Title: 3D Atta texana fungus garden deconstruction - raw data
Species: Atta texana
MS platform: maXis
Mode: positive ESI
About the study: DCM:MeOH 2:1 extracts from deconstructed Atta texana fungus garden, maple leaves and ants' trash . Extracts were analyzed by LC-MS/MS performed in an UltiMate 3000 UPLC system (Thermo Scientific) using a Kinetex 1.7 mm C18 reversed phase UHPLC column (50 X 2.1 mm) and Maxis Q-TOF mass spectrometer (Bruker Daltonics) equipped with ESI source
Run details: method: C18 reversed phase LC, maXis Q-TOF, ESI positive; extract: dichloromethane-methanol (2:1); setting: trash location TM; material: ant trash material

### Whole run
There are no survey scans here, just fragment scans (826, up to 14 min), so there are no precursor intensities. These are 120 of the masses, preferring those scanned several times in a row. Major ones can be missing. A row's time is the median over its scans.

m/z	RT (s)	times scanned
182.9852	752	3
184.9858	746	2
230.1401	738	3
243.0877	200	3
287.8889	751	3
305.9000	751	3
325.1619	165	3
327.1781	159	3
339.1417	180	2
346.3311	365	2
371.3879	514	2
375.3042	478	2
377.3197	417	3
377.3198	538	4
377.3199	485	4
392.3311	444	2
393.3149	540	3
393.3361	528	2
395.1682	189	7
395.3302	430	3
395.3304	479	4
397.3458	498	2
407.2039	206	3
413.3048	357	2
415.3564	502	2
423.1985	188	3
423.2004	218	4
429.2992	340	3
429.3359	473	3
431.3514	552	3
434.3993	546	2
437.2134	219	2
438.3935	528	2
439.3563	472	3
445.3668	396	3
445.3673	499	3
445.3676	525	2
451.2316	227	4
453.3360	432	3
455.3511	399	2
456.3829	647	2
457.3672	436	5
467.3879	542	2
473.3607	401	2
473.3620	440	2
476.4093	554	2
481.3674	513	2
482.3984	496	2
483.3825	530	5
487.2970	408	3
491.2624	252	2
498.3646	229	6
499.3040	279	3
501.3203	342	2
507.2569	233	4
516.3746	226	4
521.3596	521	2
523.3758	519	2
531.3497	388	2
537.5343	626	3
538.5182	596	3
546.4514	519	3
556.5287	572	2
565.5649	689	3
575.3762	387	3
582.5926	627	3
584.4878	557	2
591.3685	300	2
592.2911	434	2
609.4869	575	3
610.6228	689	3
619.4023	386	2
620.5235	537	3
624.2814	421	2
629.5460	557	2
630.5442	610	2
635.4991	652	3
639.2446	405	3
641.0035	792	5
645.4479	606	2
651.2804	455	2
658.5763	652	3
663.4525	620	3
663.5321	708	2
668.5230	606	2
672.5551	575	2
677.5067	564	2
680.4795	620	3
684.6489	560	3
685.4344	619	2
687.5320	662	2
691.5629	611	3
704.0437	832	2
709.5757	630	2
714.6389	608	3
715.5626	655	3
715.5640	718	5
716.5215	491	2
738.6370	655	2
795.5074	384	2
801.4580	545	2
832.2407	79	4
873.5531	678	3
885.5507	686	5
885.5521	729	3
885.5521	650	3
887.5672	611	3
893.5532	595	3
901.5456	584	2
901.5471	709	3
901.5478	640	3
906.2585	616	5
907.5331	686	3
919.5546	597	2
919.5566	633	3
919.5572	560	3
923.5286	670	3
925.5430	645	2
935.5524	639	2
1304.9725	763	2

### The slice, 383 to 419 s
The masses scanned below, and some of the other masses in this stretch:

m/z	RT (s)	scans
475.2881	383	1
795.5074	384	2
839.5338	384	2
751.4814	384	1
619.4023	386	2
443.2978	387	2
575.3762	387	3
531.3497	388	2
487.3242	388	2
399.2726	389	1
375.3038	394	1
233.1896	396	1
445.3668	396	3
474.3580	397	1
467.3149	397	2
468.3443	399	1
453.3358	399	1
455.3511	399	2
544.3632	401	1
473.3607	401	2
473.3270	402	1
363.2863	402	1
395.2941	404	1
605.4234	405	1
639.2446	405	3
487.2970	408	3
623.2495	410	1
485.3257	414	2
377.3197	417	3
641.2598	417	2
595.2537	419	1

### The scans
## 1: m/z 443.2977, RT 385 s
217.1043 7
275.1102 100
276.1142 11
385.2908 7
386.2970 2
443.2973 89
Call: Likely formula C22H44O7 ([M+Na]+, ion C22H44NaO7+). Confidence 0.99.
Assigned peaks: 217.1043: C8H18NaO5+ | 275.1102: C10H20NaO7+ | 385.2908: C20H42NaO5+ (loss of C2H2O2) | 443.2973: precursor

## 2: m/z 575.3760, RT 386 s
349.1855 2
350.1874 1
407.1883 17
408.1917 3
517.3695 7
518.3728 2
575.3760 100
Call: Likely formula C28H56O10 ([M+Na]+, ion C28H56NaO10+). Confidence 0.99. Likely class: Carboxylic acids and derivatives.
Possible structures for C28H56O10 [M+Na]+ (probability): CCCCCCCCCCCCOCCOCCOCCOCCOCCOCCOCCOCC(=O)O: 0.45 | CCCCCCCCCCCCOC(=O)COCCOCCOCCOCCOCCOCCOCCO (in silico): 0.05 | not listed: 0.50
Assigned peaks: 349.1855: C16H29O8+ | 407.1883: C16H32NaO10+ | 517.3695: C26H54NaO8+ (loss of C2H2O2) | 575.3760: precursor

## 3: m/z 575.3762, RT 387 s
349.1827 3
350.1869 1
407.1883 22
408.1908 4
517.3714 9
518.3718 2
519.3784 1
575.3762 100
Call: Likely formula C28H56O10 ([M+Na]+, ion C28H56NaO10+). Confidence 0.99. Likely class: Carboxylic acids and derivatives.
Possible structures for C28H56O10 [M+Na]+ (probability): CCCCCCCCCCCCOCCOCCOCCOCCOCCOCCOCCOCC(=O)O: 0.45 | CCCCCCCCCCCCOC(=O)COCCOCCOCCOCCOCCOCCOCCO (in silico): 0.05 | not listed: 0.50
Assigned peaks: 349.1827: C14H30NaO8+ | 407.1883: C16H32NaO10+ | 575.3762: precursor

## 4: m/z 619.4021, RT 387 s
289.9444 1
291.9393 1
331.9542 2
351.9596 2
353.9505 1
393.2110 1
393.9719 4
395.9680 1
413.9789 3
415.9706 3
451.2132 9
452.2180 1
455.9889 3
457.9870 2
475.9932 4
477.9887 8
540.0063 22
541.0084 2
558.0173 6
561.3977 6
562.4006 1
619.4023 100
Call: Best ion formula, uncertain: C30H60NaO11+.

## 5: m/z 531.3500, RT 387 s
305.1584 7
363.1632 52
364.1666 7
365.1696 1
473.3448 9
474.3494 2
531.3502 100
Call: Likely formula C26H52O9 ([M+Na]+, ion C26H52NaO9+). Confidence 0.99.
Assigned peaks: 363.1632: C14H28NaO9+ | 531.3502: precursor

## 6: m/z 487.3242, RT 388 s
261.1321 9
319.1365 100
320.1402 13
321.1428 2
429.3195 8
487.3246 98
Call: Likely formula C24H48O8 ([M+Na]+, ion C24H48NaO8+). Confidence 0.99.
Possible structures for C24H48O8 [M+Na]+ (probability): 3,6,9,12,15,18-Hexaoxatriacontanoic acid, CCCCCCCCCCCCOCCOCCOCCOCCOCCOCC(=O)O: 0.12 | CCCCCCCCCCCCOC(=O)COCCOCCOCCOCCOCCO (in silico): 0.05 | not listed: 0.83
Assigned peaks: 261.1321: C12H21O6+ | 319.1365: C12H24NaO8+ | 487.3246: precursor

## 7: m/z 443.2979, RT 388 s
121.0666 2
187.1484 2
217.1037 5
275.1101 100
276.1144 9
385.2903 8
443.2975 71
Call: Likely formula C22H44O7 ([M+Na]+, ion C22H44NaO7+). Confidence 0.98.
Assigned peaks: 217.1037: C8H18NaO5+ | 275.1101: C10H20NaO7+ | 385.2903: C20H42NaO5+ (loss of C2H2O2) | 443.2975: precursor

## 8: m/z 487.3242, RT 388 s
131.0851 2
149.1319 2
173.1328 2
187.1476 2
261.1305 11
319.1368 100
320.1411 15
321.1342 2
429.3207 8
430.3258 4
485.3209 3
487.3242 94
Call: Likely formula C24H48O8 ([M+Na]+, ion C24H48NaO8+). Confidence 0.96.
Possible structures for C24H48O8 [M+Na]+ (probability): 3,6,9,12,15,18-Hexaoxatriacontanoic acid, CCCCCCCCCCCCOCCOCCOCCOCCOCCOCC(=O)O: 0.12 | CCCCCCCCCCCCOC(=O)COCCOCCOCCOCCOCCO (in silico): 0.05 | not listed: 0.83
Assigned peaks: 261.1305: C10H22NaO6+ | 319.1368: C12H24NaO8+ | 429.3207: C24H45O6+

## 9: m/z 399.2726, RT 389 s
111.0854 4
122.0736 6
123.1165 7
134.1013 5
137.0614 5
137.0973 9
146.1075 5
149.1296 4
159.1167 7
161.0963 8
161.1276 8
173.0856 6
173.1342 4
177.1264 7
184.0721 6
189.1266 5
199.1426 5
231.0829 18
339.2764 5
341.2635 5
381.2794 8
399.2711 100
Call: Fragments with one fitting formula: 159.1167 C12H15+, 123.1165 C9H15+.

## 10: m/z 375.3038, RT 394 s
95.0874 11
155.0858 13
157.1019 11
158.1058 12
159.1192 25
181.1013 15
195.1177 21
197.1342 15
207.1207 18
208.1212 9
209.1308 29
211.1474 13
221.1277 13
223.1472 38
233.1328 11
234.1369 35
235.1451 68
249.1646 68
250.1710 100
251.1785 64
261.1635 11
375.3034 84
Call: The ion is C28H39+. A better scan would help confirm this. Confidence 0.93.
Assigned peaks: 155.0858: C12H11+ | 157.1019: C12H13+ | 181.1013: C14H13+ | 211.1474: C16H19+ | 223.1472: C17H19+ | 233.1328: C18H17+ | 249.1646: C19H21+ | 250.1710: C19H22+• | 251.1785: C19H23+ | 261.1635: C20H21+ | 375.3034: precursor

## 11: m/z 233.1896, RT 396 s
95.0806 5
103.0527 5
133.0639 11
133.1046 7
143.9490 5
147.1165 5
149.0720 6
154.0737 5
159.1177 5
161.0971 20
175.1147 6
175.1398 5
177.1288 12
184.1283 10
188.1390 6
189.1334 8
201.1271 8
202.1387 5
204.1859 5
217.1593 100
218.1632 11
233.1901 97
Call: Likely formula C16H24O ([M+H]+, ion C16H25O+). A better scan would help confirm this. Confidence 0.80.
Assigned peaks: 133.0639: C9H9O+ | 147.1165: C11H15+ (loss of C5H10O) | 217.1593: C15H21O+ (loss of CH4) | 233.1901: precursor

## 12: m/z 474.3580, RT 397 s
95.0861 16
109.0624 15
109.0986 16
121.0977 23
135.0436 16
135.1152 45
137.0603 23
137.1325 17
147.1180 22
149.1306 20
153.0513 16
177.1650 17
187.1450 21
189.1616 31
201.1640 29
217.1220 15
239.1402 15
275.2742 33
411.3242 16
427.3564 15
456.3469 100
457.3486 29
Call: The ion is C29H48NO4+.

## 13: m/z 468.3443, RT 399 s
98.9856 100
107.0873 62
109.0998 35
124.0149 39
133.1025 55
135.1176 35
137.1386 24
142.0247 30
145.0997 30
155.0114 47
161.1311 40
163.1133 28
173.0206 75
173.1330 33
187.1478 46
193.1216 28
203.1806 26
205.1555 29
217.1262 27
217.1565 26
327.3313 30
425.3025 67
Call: Best ion formula, uncertain: C23H51NO6P+. A better scan would help confirm this.

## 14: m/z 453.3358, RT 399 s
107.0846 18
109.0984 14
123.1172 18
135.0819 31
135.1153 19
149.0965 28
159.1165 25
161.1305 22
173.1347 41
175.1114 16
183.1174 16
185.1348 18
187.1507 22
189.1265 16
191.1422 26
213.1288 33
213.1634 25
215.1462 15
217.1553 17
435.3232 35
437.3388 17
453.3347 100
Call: The ion is C30H45O3+.

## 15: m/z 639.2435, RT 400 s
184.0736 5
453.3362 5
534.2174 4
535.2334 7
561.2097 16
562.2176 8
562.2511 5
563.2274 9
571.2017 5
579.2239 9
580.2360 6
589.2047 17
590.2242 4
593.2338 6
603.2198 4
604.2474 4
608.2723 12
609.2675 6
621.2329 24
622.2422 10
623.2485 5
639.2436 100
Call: Best ion formula, uncertain: C35H35N4O8+. A better scan would help confirm this. Confidence 0.82.
Possible structures for C35H34N4O8 [M+H]+ (probability): CCC1=C(C)c2cc3[nH]c(cc4nc(c5c6[nH]c(cc1n2)c(C)c6C(=O)C5(O)C(=O)OC)C(C=CC(=O)O)=C4C)c(C)c3C(O)CO (in silico): 0.06 | C=Cc1c(C)c2cc3nc(c4c5[nH]c(cc6nc(cc1[nH]2)C(C)(O)C6(O)CC)c(C)c5C(=O)C4(O)C(=O)OC)C(C=CC(=O)O)=C3C (in silico): 0.04 | not listed: 0.90
Assigned peaks: 561.2097: C30H31N3O8+• | 562.2176: C30H32N3O8+ (loss of C5H3N) | 563.2274: C33H31N4O5+ (loss of C2H4O3) | 579.2239: C33H31N4O6+ (loss of C2H4O2) | 589.2047: C34H29N4O6+ | 621.2329: C35H33N4O7+ (loss of H2O) | 622.2422: C35H34N4O7+• | 639.2436: precursor

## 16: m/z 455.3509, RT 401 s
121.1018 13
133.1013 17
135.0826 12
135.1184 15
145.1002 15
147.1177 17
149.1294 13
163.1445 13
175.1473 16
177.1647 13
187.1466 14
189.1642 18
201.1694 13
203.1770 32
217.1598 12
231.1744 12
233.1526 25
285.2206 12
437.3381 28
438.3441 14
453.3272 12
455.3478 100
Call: Fragments with one fitting formula: 133.1013 C10H13+, 121.1018 C9H13+.

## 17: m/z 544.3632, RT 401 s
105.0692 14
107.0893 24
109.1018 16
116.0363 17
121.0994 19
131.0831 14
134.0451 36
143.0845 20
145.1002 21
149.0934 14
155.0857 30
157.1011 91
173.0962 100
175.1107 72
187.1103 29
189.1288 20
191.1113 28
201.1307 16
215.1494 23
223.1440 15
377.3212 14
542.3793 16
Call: Best ion formula, uncertain: C32H50NO6+. Confidence 0.79.
Assigned peaks: 105.0692: C8H9+ | 109.1018: C8H13+ | 143.0845: C11H11+ | 145.1002: C11H13+ | 155.0857: C12H11+ | 157.1011: C12H13+ | 173.0962: C12H13O+ | 175.1107: C12H15O+ | 377.3212: C28H41+

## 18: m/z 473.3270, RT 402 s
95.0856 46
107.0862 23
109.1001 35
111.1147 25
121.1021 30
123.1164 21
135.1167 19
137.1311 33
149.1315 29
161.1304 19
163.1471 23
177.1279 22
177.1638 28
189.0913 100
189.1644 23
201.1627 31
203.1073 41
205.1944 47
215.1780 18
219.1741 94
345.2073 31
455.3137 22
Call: Best ion formula, uncertain: C29H45O5+. A better scan would help confirm this. Confidence 0.79.
Assigned peaks: 95.0856: C7H11+ | 107.0862: C8H11+ | 109.1001: C8H13+ | 123.1164: C9H15+ | 135.1167: C10H15+ | 149.1315: C11H17+ | 163.1471: C12H19+ | 177.1279: C12H17O+ | 177.1638: C13H21+ | 189.0913: C12H13O2+ | 189.1644: C14H21+ | 201.1627: C15H21+ | 203.1073: C13H15O2+ | 205.1944: C15H25+ | 219.1741: C15H23O+ | 345.2073: C21H29O4+ | 455.3137: C29H43O4+ (loss of H2O)

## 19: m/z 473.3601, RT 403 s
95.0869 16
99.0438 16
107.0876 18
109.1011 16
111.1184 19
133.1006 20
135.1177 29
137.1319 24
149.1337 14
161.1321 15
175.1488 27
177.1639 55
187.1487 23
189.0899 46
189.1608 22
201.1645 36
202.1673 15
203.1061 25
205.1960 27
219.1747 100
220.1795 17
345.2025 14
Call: Best ion formula, uncertain: C30H49O4+. Confidence 0.60. Likely class: Prenol lipids.
Assigned peaks: 99.0438: C5H7O2+ | 109.1011: C8H13+ | 133.1006: C10H13+ | 135.1177: C10H15+ | 137.1319: C10H17+ | 161.1321: C12H17+ | 175.1488: C13H19+ | 177.1639: C13H21+ | 187.1487: C14H19+ | 189.0899: C12H13O2+ | 201.1645: C15H21+ | 203.1061: C13H15O2+ | 205.1960: C15H25+ | 219.1747: C15H23O+

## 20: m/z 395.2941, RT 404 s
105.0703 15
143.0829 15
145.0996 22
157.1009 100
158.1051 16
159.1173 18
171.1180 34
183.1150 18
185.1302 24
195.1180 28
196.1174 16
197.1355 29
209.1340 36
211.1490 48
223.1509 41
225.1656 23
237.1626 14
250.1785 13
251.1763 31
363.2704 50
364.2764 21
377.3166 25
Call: Fragments with one fitting formula: 159.1173 C12H15+, 157.1009 C12H13+, 105.0703 C8H9+.

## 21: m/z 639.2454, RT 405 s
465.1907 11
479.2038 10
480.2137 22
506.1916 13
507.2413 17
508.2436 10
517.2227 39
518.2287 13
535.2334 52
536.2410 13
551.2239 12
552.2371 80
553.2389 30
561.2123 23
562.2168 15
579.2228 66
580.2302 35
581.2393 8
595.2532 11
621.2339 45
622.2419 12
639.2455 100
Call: Likely formula C35H34N4O8 ([M+H]+, ion C35H35N4O8+). Confidence 0.95. Likely class: Tetrapyrroles and derivatives.
Assigned peaks: 480.2137: C26H30N3O6+ | 506.1916: C27H28N3O7+ | 507.2413: C31H31N4O3+ | 552.2371: C34H34NO6+ (loss of CHN3O2) | 561.2123: C33H29N4O5+ (loss of C2H6O3) | 562.2168: C30H32N3O8+ (loss of C5H3N) | 579.2228: C33H31N4O6+ (loss of C2H4O2) | 581.2393: C33H33N4O6+ (loss of C2H2O2) | 595.2532: C34H35N4O6+ (loss of CO2) | 621.2339: C35H33N4O7+ (loss of H2O) | 622.2419: C35H34N4O7+• | 639.2455: precursor

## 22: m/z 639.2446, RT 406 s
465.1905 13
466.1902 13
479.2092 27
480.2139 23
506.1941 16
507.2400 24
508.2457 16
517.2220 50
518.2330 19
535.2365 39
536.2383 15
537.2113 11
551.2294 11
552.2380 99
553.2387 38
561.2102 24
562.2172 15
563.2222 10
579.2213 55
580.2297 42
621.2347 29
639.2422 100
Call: Likely formula C35H34N4O8 ([M+H]+, ion C35H35N4O8+). Confidence 0.95. Likely class: Tetrapyrroles and derivatives.
Assigned peaks: 466.1902: C32H24N3O+ | 508.2457: C33H34NO4+ | 518.2330: C34H32NO4+ | 535.2365: C34H33NO5+• | 537.2113: C31H29N4O5+ | 551.2294: C32H31N4O5+ (loss of C3H4O3) | 552.2380: C34H34NO6+ (loss of CHN3O2) | 562.2172: C30H32N3O8+ (loss of C5H3N) | 579.2213: C33H31N4O6+ (loss of C2H4O2) | 621.2347: C35H33N4O7+ (loss of H2O) | 639.2422: precursor

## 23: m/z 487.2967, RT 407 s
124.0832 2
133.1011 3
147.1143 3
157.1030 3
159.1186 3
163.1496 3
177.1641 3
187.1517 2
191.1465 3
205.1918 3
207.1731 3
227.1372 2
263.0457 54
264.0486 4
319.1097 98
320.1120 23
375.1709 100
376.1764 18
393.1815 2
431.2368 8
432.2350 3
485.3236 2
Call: Tentatively CC(C)(C)c1cc2c(c(C(C)(C)C)c1)OP(=O)(O)Oc1c(cc(C(C)(C)C)cc1C(C)(C)C)C2 (C29H43O4P, [M+H]+). Confidence 0.56.
Possible structures for C29H43O4P [M+H]+ (probability): CC(C)(C)c1cc2c(c(C(C)(C)C)c1)OP(=O)(O)Oc1c(cc(C(C)(C)C)cc1C(C)(C)C)C2: 0.56 | not listed: 0.44
Assigned peaks: 263.0457: C13H12O4P+ | 319.1097: C17H20O4P+ | 375.1709: C21H28O4P+

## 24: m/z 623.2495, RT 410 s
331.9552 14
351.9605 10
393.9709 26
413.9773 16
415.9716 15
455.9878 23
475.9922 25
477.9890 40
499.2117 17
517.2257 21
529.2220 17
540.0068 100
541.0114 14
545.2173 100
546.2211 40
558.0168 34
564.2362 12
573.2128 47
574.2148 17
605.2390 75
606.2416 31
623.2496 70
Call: Likely formula C35H34N4O7 ([M+H]+, ion C35H35N4O7+).

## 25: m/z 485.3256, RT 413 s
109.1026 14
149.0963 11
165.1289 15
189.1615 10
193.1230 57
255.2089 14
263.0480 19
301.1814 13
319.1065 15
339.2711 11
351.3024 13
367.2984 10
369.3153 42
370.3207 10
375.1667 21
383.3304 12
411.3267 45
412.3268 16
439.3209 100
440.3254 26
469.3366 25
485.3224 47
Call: The ion is C30H45O5+. A better scan would help confirm this. Confidence 0.96.
Assigned peaks: 149.0963: C10H13O+ | 193.1230: C12H17O2+ | 367.2984: C26H39O+ | 369.3153: C26H41O+ | 383.3304: C27H43O+ | 411.3267: C28H43O2+ (loss of C2H2O3) | 439.3209: C29H43O3+ (loss of CH2O2) | 485.3224: precursor

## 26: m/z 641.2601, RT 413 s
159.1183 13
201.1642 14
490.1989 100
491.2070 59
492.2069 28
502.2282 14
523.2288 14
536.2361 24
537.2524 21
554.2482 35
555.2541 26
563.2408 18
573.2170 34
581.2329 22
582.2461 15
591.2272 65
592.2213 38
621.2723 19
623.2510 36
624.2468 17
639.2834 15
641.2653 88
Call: Formula only (level 4): C30H34F2N8O6, [M+H]+.
Assigned peaks: 159.1183: C9H16FO+ | 523.2288: C26H31N6O6+ | 554.2482: C30H32N7O4+ | 555.2541: C28H33F2N6O4+ (loss of C2H2N2O2) | 573.2170: C29H27F2N8O3+ | 581.2329: C29H31F2N6O5+ (loss of CH4N2O) | 582.2461: C28H33FN7O6+ (loss of C2H2FN) | 591.2272: C29H29F2N8O4+ | 623.2510: C30H33F2N8O5+ (loss of H2O) | 641.2653: precursor

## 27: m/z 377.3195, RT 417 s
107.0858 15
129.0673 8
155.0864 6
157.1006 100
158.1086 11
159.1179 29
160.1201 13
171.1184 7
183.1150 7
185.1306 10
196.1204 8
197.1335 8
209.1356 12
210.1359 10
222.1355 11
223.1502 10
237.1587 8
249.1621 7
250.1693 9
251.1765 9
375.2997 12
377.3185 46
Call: The ion is C28H41+. This ion alone may not settle the call. Confidence 0.98.
Assigned peaks: 107.0858: C8H11+ | 157.1006: C12H13+ | 158.1086: C12H14+• | 377.3185: precursor

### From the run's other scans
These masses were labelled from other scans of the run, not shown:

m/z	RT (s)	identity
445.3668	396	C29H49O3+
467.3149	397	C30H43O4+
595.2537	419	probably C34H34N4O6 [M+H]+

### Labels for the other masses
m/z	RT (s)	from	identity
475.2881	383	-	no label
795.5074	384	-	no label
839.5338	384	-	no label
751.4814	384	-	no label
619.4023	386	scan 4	tentatively C30H60NaO11+, in a PEG-type series, so probably a contaminant
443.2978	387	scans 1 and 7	probably C22H44O7 [M+Na]+, in a PEG-type series, so probably a contaminant
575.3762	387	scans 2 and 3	probably C28H56O10 [M+Na]+, in a PEG-type series, so probably a contaminant
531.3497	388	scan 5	probably C26H52O9 [M+Na]+, in a PEG-type series, so probably a contaminant
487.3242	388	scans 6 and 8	probably C24H48O8 [M+Na]+, in a PEG-type series, so probably a contaminant
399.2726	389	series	probably an ethoxylated polymer, one of a series with steps of C2H4O
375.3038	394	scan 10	probably C28H39+
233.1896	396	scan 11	probably C16H24O [M+H]+
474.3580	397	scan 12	probably C29H48NO4+
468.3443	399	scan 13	tentatively C23H51NO6P+
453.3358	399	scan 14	probably C30H45O3+
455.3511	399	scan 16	no label
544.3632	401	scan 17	tentatively C32H50NO6+
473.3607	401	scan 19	tentatively C30H49O4+
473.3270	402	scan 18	tentatively C29H45O5+
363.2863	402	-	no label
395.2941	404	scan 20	no label
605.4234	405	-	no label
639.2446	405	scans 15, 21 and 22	probably C35H34N4O8 [M+H]+
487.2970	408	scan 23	tentatively CC(C)(C)c1cc2c(c(C(C)(C)C)c1)OP(=O)(O)Oc1c(cc(C(C)(C)C)cc1C(C)(C)C)C2, C29H43O4P [M+H]+, usually a lab contaminant
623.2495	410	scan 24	probably C35H34N4O7 [M+H]+
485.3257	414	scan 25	probably C30H45O5+
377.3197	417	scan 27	probably C28H41+
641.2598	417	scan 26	probably C30H34F2N8O6 [M+H]+